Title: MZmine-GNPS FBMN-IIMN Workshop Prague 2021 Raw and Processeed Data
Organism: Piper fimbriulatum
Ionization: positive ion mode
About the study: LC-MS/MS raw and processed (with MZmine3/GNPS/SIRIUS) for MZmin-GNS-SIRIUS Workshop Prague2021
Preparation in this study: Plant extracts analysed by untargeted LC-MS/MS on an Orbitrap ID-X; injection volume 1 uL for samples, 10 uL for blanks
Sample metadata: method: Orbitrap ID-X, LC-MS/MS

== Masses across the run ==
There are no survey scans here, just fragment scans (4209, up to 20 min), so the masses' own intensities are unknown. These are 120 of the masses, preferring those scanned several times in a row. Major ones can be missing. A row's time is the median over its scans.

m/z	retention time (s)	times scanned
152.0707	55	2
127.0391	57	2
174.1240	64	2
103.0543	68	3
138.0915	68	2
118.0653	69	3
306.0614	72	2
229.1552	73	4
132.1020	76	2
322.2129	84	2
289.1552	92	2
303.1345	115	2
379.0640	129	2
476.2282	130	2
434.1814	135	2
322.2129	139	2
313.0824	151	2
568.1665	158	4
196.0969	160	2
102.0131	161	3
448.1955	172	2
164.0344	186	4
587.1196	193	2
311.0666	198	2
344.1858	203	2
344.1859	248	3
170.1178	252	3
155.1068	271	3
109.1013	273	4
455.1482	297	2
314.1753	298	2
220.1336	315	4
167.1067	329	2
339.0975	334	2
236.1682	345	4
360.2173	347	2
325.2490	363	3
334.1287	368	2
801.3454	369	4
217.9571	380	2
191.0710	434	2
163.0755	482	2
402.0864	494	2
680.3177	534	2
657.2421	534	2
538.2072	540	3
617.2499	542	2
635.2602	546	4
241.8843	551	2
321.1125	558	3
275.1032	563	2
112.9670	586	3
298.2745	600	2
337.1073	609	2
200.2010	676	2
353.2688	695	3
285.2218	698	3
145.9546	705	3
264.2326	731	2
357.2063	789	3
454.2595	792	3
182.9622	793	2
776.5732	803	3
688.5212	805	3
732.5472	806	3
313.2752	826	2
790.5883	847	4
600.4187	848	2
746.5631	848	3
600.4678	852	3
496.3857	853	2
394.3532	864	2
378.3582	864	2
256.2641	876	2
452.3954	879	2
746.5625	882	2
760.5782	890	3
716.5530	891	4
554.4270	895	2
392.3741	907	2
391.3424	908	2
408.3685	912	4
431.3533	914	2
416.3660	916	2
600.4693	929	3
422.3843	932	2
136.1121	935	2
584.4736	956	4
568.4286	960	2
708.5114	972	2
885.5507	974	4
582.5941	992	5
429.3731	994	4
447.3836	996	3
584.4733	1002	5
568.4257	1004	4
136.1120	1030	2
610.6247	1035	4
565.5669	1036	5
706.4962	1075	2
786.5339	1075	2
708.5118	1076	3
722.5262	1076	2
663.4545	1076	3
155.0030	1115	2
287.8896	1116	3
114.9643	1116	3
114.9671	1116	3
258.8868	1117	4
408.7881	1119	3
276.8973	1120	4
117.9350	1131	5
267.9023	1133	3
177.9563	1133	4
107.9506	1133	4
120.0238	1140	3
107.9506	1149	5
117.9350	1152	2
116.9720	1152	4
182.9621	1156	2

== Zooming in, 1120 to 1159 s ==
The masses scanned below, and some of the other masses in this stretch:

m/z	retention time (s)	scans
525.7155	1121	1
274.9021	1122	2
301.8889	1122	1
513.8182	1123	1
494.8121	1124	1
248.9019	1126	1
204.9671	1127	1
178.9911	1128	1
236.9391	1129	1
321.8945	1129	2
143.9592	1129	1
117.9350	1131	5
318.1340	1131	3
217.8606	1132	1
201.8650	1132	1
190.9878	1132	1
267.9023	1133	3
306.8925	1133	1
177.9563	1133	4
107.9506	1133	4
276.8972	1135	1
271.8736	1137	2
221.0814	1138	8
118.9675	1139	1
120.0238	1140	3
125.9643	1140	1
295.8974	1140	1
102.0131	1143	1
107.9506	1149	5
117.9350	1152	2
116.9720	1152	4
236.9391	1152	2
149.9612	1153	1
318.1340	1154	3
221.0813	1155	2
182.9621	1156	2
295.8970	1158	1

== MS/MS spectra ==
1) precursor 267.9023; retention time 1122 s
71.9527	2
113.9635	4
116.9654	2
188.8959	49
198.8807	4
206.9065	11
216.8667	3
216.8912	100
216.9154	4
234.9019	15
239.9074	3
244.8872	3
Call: Likely inorganic or metal-containing ion.

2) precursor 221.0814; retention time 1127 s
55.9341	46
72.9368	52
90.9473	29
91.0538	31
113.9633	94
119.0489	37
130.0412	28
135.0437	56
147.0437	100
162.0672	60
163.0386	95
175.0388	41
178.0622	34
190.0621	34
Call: The ion is C12H13O4+. Possibly formed in the source.
Fragment ions:
- 91.0538 C7H7+ loss of C5H6O4
- 119.0489 C8H7O+ loss of C4H6O3
- 130.0412 C9H6O+•
- 135.0437 C8H7O2+ loss of C4H6O2
- 147.0437 C9H7O2+ loss of C3H6O2
- 162.0672 C10H10O2+•
- 163.0386 C9H7O3+ loss of C3H6O
- 175.0388 C10H7O3+ loss of C2H6O
- 178.0622 C10H10O3+•
- 190.0621 C11H10O3+•

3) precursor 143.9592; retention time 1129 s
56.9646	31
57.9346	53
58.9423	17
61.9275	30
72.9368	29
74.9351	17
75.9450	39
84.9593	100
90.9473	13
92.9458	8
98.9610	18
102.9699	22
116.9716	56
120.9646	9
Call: Likely inorganic or metal-containing ion.

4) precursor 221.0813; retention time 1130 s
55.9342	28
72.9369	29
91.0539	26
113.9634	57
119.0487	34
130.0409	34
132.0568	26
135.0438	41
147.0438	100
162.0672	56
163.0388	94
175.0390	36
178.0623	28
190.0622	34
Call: The ion is C12H13O4+. Possibly formed in the source.
Fragment ions:
- 91.0539 C7H7+ loss of C5H6O4
- 119.0487 C8H7O+ loss of C4H6O3
- 130.0409 C9H6O+•
- 132.0568 C9H8O+•
- 135.0438 C8H7O2+ loss of C4H6O2
- 147.0438 C9H7O2+ loss of C3H6O2
- 162.0672 C10H10O2+•
- 163.0388 C9H7O3+ loss of C3H6O
- 175.0390 C10H7O3+ loss of C2H6O
- 178.0623 C10H10O3+•
- 190.0622 C11H10O3+•

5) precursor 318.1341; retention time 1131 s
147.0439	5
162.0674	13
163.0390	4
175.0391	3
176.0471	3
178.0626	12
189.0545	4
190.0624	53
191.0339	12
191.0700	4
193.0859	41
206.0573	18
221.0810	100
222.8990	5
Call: Level 2: Piperlongumine | C17H19NO5 | [M+H]+ | C(=Cc1cc(OC)c(OC)c(OC)c1)C(=O)N1CCC=CC1=O.
Fragment ions:
- 147.0439 C9H7O2+ coumaroyl acylium
- 162.0674 C10H10O2+•
- 163.0390 C9H7O3+ caffeoyl acylium
- 175.0391 C10H7O3+ loss of C7H13NO2
- 178.0626 C10H10O3+•
- 189.0545 C11H9O3+ loss of C6H11NO2
- 190.0624 C11H10O3+•
- 191.0339 C10H7O4+ loss of C7H13NO
- 191.0700 C11H11O3+ loss of C6H9NO2
- 193.0859 C11H13O3+ from *C=Cc1cc(OC)c(OC)c(OC)c1
- 206.0573 C11H10O4+•
- 221.0810 C12H13O4+ from *C(=O)C=Cc1cc(OC)c(OC)c(OC)c1

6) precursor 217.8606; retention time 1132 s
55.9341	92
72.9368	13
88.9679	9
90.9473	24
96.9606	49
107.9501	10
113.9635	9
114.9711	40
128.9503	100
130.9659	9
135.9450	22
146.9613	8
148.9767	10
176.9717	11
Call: Likely inorganic or metal-containing ion.

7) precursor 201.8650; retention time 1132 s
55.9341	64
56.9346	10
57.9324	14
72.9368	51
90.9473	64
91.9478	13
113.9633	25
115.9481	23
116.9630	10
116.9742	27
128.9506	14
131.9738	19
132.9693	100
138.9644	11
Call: Likely inorganic or metal-containing ion.

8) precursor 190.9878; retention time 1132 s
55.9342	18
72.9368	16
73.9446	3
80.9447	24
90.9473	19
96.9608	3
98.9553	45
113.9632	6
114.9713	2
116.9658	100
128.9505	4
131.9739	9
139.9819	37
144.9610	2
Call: Likely inorganic or metal-containing ion.

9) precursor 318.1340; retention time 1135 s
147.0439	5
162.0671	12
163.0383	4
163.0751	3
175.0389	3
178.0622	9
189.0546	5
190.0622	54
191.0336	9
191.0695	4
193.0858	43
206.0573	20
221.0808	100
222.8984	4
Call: Piperlongumine, C17H19NO5, [M+H]+, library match (level 2). SMILES COc1cc(C=CC(=O)N2CCC=CC2=O)cc(OC)c1OC.
Fragment ions:
- 147.0439 C9H7O2+ coumaroyl acylium
- 162.0671 C10H10O2+•
- 163.0383 C9H7O3+ caffeoyl acylium
- 163.0751 C10H11O2+ loss of C7H9NO3
- 175.0389 C10H7O3+ loss of C7H13NO2
- 189.0546 C11H9O3+ loss of C6H11NO2
- 190.0622 C11H10O3+•
- 191.0336 C10H7O4+ loss of C7H13NO
- 191.0695 C11H11O3+ loss of C6H9NO2
- 193.0858 C11H13O3+ from *C=Cc1cc(OC)c(OC)c(OC)c1
- 206.0573 C11H10O4+•
- 221.0808 C12H13O4+ from *C(=O)C=Cc1cc(OC)c(OC)c(OC)c1

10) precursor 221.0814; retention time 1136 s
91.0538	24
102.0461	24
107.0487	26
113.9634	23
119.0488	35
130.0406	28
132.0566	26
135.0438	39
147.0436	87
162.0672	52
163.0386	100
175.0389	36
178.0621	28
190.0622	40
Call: The ion is C12H13O4+. Possibly formed in the source.
Fragment ions:
- 91.0538 C7H7+ loss of C5H6O4
- 102.0461 C8H6+•
- 107.0487 C7H7O+ loss of C5H6O3
- 119.0488 C8H7O+ loss of C4H6O3
- 130.0406 C9H6O+•
- 132.0566 C9H8O+•
- 135.0438 C8H7O2+ loss of C4H6O2
- 147.0436 C9H7O2+ loss of C3H6O2
- 162.0672 C10H10O2+•
- 163.0386 C9H7O3+ loss of C3H6O
- 175.0389 C10H7O3+ loss of C2H6O
- 178.0621 C10H10O3+•
- 190.0622 C11H10O3+•

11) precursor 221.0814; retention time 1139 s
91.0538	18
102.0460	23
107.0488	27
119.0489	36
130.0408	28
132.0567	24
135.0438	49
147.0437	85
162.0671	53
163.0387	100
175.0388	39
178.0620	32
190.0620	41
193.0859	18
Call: [M+H-H2O]+ of 3,4,5-Trimethoxycinnamic acid (C12H14O5); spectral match. COc1cc(C=CC(=O)O)cc(OC)c1OC.
Fragment ions:
- 91.0538 C7H7+ benzyl/tropylium
- 102.0460 C8H6+•
- 107.0488 C7H7O+ loss of C5H6O3
- 119.0489 C8H7O+ loss of C4H6O3
- 130.0408 C9H6O+•
- 132.0567 C9H8O+•
- 135.0438 C8H7O2+ loss of C4H6O2
- 147.0437 C9H7O2+ coumaroyl acylium
- 162.0671 C10H10O2+•
- 163.0387 C9H7O3+ caffeoyl acylium
- 175.0388 C10H7O3+ loss of C2H6O
- 178.0620 C10H10O3+•
- 190.0620 C11H10O3+•
- 193.0859 C11H13O3+ loss of CO

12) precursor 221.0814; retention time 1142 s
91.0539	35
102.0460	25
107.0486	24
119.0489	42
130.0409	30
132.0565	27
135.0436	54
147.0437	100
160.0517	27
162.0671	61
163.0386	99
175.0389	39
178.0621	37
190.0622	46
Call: The ion is C12H13O4+.
Fragment ions:
- 91.0539 C7H7+ loss of C5H6O4
- 102.0460 C8H6+•
- 107.0486 C7H7O+ loss of C5H6O3
- 119.0489 C8H7O+ loss of C4H6O3
- 130.0409 C9H6O+•
- 132.0565 C9H8O+•
- 135.0436 C8H7O2+ loss of C4H6O2
- 147.0437 C9H7O2+ loss of C3H6O2
- 160.0517 C10H8O2+•
- 162.0671 C10H10O2+•
- 163.0386 C9H7O3+ loss of C3H6O
- 175.0389 C10H7O3+ loss of C2H6O
- 178.0621 C10H10O3+•
- 190.0622 C11H10O3+•

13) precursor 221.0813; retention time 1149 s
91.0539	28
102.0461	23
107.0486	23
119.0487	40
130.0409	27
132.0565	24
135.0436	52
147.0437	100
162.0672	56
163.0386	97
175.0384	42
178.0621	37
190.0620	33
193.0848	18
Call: The ion is C12H13O4+. Possibly formed in the source.
Fragment ions:
- 91.0539 C7H7+ loss of C5H6O4
- 102.0461 C8H6+•
- 107.0486 C7H7O+ loss of C5H6O3
- 119.0487 C8H7O+ loss of C4H6O3
- 130.0409 C9H6O+•
- 132.0565 C9H8O+•
- 135.0436 C8H7O2+ loss of C4H6O2
- 147.0437 C9H7O2+ loss of C3H6O2
- 162.0672 C10H10O2+•
- 163.0386 C9H7O3+ loss of C3H6O
- 175.0384 C10H7O3+ loss of C2H6O
- 178.0621 C10H10O3+•
- 190.0620 C11H10O3+•
- 193.0848 C11H13O3+ loss of CO

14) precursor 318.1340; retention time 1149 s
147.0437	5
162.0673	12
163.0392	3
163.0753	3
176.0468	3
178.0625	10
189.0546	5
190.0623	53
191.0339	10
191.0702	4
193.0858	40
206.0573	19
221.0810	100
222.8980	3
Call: [M+H]+ of Piperlongumine (C17H19NO5); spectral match. COc1cc(C=CC(=O)N2CCC=CC2=O)cc(OC)c1OC.
Fragment ions:
- 147.0437 C9H7O2+ coumaroyl acylium
- 162.0673 C10H10O2+•
- 163.0392 C9H7O3+ caffeoyl acylium
- 163.0753 C10H11O2+ loss of C7H9NO3
- 189.0546 C11H9O3+ loss of C6H11NO2
- 190.0623 C11H10O3+•
- 191.0339 C10H7O4+ loss of C7H13NO
- 191.0702 C11H11O3+ loss of C6H9NO2
- 193.0858 C11H13O3+ from *C=Cc1cc(OC)c(OC)c(OC)c1
- 206.0573 C11H10O4+•
- 221.0810 C12H13O4+ from *C(=O)C=Cc1cc(OC)c(OC)c(OC)c1

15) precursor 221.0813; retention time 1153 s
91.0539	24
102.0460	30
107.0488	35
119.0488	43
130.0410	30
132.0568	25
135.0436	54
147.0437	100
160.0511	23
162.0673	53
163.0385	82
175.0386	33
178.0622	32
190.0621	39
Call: The ion is C12H13O4+. Class: Cinnamic acids and derivatives. Possibly formed in the source.
Fragment ions:
- 91.0539 C7H7+ loss of C5H6O4
- 102.0460 C8H6+•
- 107.0488 C7H7O+ loss of C5H6O3
- 119.0488 C8H7O+ loss of C4H6O3
- 130.0410 C9H6O+•
- 132.0568 C9H8O+•
- 135.0436 C8H7O2+ loss of C4H6O2
- 147.0437 C9H7O2+ loss of C3H6O2
- 160.0511 C10H8O2+•
- 162.0673 C10H10O2+•
- 163.0385 C9H7O3+ loss of C3H6O
- 175.0386 C10H7O3+ loss of C2H6O
- 178.0622 C10H10O3+•
- 190.0621 C11H10O3+•

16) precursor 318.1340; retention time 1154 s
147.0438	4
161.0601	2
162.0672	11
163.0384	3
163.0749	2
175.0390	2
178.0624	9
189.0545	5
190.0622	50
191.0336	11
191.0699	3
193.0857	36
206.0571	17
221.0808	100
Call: C17H19NO5, seen as [M+H]+. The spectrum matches Piperlongumine, c1c(C=CC(=O)N2CCC=CC2=O)cc(OC)c(OC)c1OC (MSI level 2).
Fragment ions:
- 147.0438 C9H7O2+ coumaroyl acylium
- 161.0601 C10H9O2+ loss of C7H11NO3
- 162.0672 C10H10O2+•
- 163.0384 C9H7O3+ caffeoyl acylium
- 163.0749 C10H11O2+ loss of C7H9NO3
- 175.0390 C10H7O3+ loss of C7H13NO2
- 189.0545 C11H9O3+ loss of C6H11NO2
- 190.0622 C11H10O3+•
- 191.0336 C10H7O4+ loss of C7H13NO
- 191.0699 C11H11O3+ loss of C6H9NO2
- 193.0857 C11H13O3+ from *C=Cc1cc(OC)c(OC)c(OC)c1
- 206.0571 C11H10O4+•
- 221.0808 C12H13O4+ from *C(=O)C=Cc1cc(OC)c(OC)c(OC)c1

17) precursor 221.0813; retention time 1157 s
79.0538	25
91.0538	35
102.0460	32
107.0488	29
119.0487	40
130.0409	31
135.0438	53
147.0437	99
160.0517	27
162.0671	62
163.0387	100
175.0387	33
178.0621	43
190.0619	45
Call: The ion is C12H13O4+. Class: Cinnamic acids and derivatives. Possibly formed in the source.
Fragment ions:
- 79.0538 C6H7+ loss of C6H6O4
- 91.0538 C7H7+ loss of C5H6O4
- 102.0460 C8H6+•
- 107.0488 C7H7O+ loss of C5H6O3
- 119.0487 C8H7O+ loss of C4H6O3
- 130.0409 C9H6O+•
- 135.0438 C8H7O2+ loss of C4H6O2
- 147.0437 C9H7O2+ loss of C3H6O2
- 160.0517 C10H8O2+•
- 162.0671 C10H10O2+•
- 163.0387 C9H7O3+ loss of C3H6O
- 175.0387 C10H7O3+ loss of C2H6O
- 178.0621 C10H10O3+•
- 190.0619 C11H10O3+•

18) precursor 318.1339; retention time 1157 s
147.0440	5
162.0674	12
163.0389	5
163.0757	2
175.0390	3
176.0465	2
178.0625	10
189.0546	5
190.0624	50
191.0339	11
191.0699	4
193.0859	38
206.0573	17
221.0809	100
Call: Putatively Piperlongumine (C17H19NO5, [M+H]+): COc1cc(C=CC(=O)N2CCC=CC2=O)cc(OC)c1OC.
Fragment ions:
- 147.0440 C9H7O2+ coumaroyl acylium
- 162.0674 C10H10O2+•
- 163.0389 C9H7O3+ caffeoyl acylium
- 163.0757 C10H11O2+ loss of C7H9NO3
- 175.0390 C10H7O3+ loss of C7H13NO2
- 178.0625 C10H10O3+•
- 189.0546 C11H9O3+ loss of C6H11NO2
- 190.0624 C11H10O3+•
- 191.0339 C10H7O4+ loss of C7H13NO
- 191.0699 C11H11O3+ loss of C6H9NO2
- 193.0859 C11H13O3+ from *C=Cc1cc(OC)c(OC)c(OC)c1
- 206.0573 C11H10O4+•
- 221.0809 C12H13O4+ from *C(=O)C=Cc1cc(OC)c(OC)c(OC)c1

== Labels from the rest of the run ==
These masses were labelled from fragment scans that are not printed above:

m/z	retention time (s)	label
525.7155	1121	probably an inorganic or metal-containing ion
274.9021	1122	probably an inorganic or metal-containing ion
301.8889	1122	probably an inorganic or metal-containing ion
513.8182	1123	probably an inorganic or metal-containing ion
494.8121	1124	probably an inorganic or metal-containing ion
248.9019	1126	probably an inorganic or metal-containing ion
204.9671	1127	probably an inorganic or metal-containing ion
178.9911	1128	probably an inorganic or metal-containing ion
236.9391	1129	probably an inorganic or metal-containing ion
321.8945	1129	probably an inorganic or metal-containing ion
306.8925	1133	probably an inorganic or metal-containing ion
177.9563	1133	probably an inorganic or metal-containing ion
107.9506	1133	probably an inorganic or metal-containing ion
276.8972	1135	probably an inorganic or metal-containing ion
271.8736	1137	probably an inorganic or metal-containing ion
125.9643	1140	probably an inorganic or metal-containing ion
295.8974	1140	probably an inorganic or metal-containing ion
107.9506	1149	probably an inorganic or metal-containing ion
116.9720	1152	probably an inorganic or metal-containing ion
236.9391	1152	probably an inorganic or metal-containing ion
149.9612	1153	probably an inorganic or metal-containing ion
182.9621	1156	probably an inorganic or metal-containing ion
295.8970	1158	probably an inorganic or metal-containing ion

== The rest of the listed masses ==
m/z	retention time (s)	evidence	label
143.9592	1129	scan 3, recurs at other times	probably an inorganic or metal-containing ion (perhaps background, or a peak's tail)
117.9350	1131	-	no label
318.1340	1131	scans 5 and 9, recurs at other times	putatively Piperlongumine, C17H19NO5 [M+H]+ (perhaps background, or a peak's tail)
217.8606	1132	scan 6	probably an inorganic or metal-containing ion
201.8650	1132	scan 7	probably an inorganic or metal-containing ion
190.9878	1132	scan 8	probably an inorganic or metal-containing ion
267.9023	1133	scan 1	probably an inorganic or metal-containing ion
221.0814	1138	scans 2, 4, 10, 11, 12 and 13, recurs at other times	putatively 3,4,5-Trimethoxycinnamic acid, C12H14O5 [M+H-H2O]+ (perhaps background, or a peak's tail)
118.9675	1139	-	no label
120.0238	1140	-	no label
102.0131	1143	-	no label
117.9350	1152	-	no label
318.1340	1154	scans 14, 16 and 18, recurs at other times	putatively Piperlongumine, C17H19NO5 [M+H]+ (perhaps background, or a peak's tail)
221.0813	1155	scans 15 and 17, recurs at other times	C12H13O4+ (perhaps background, or a peak's tail)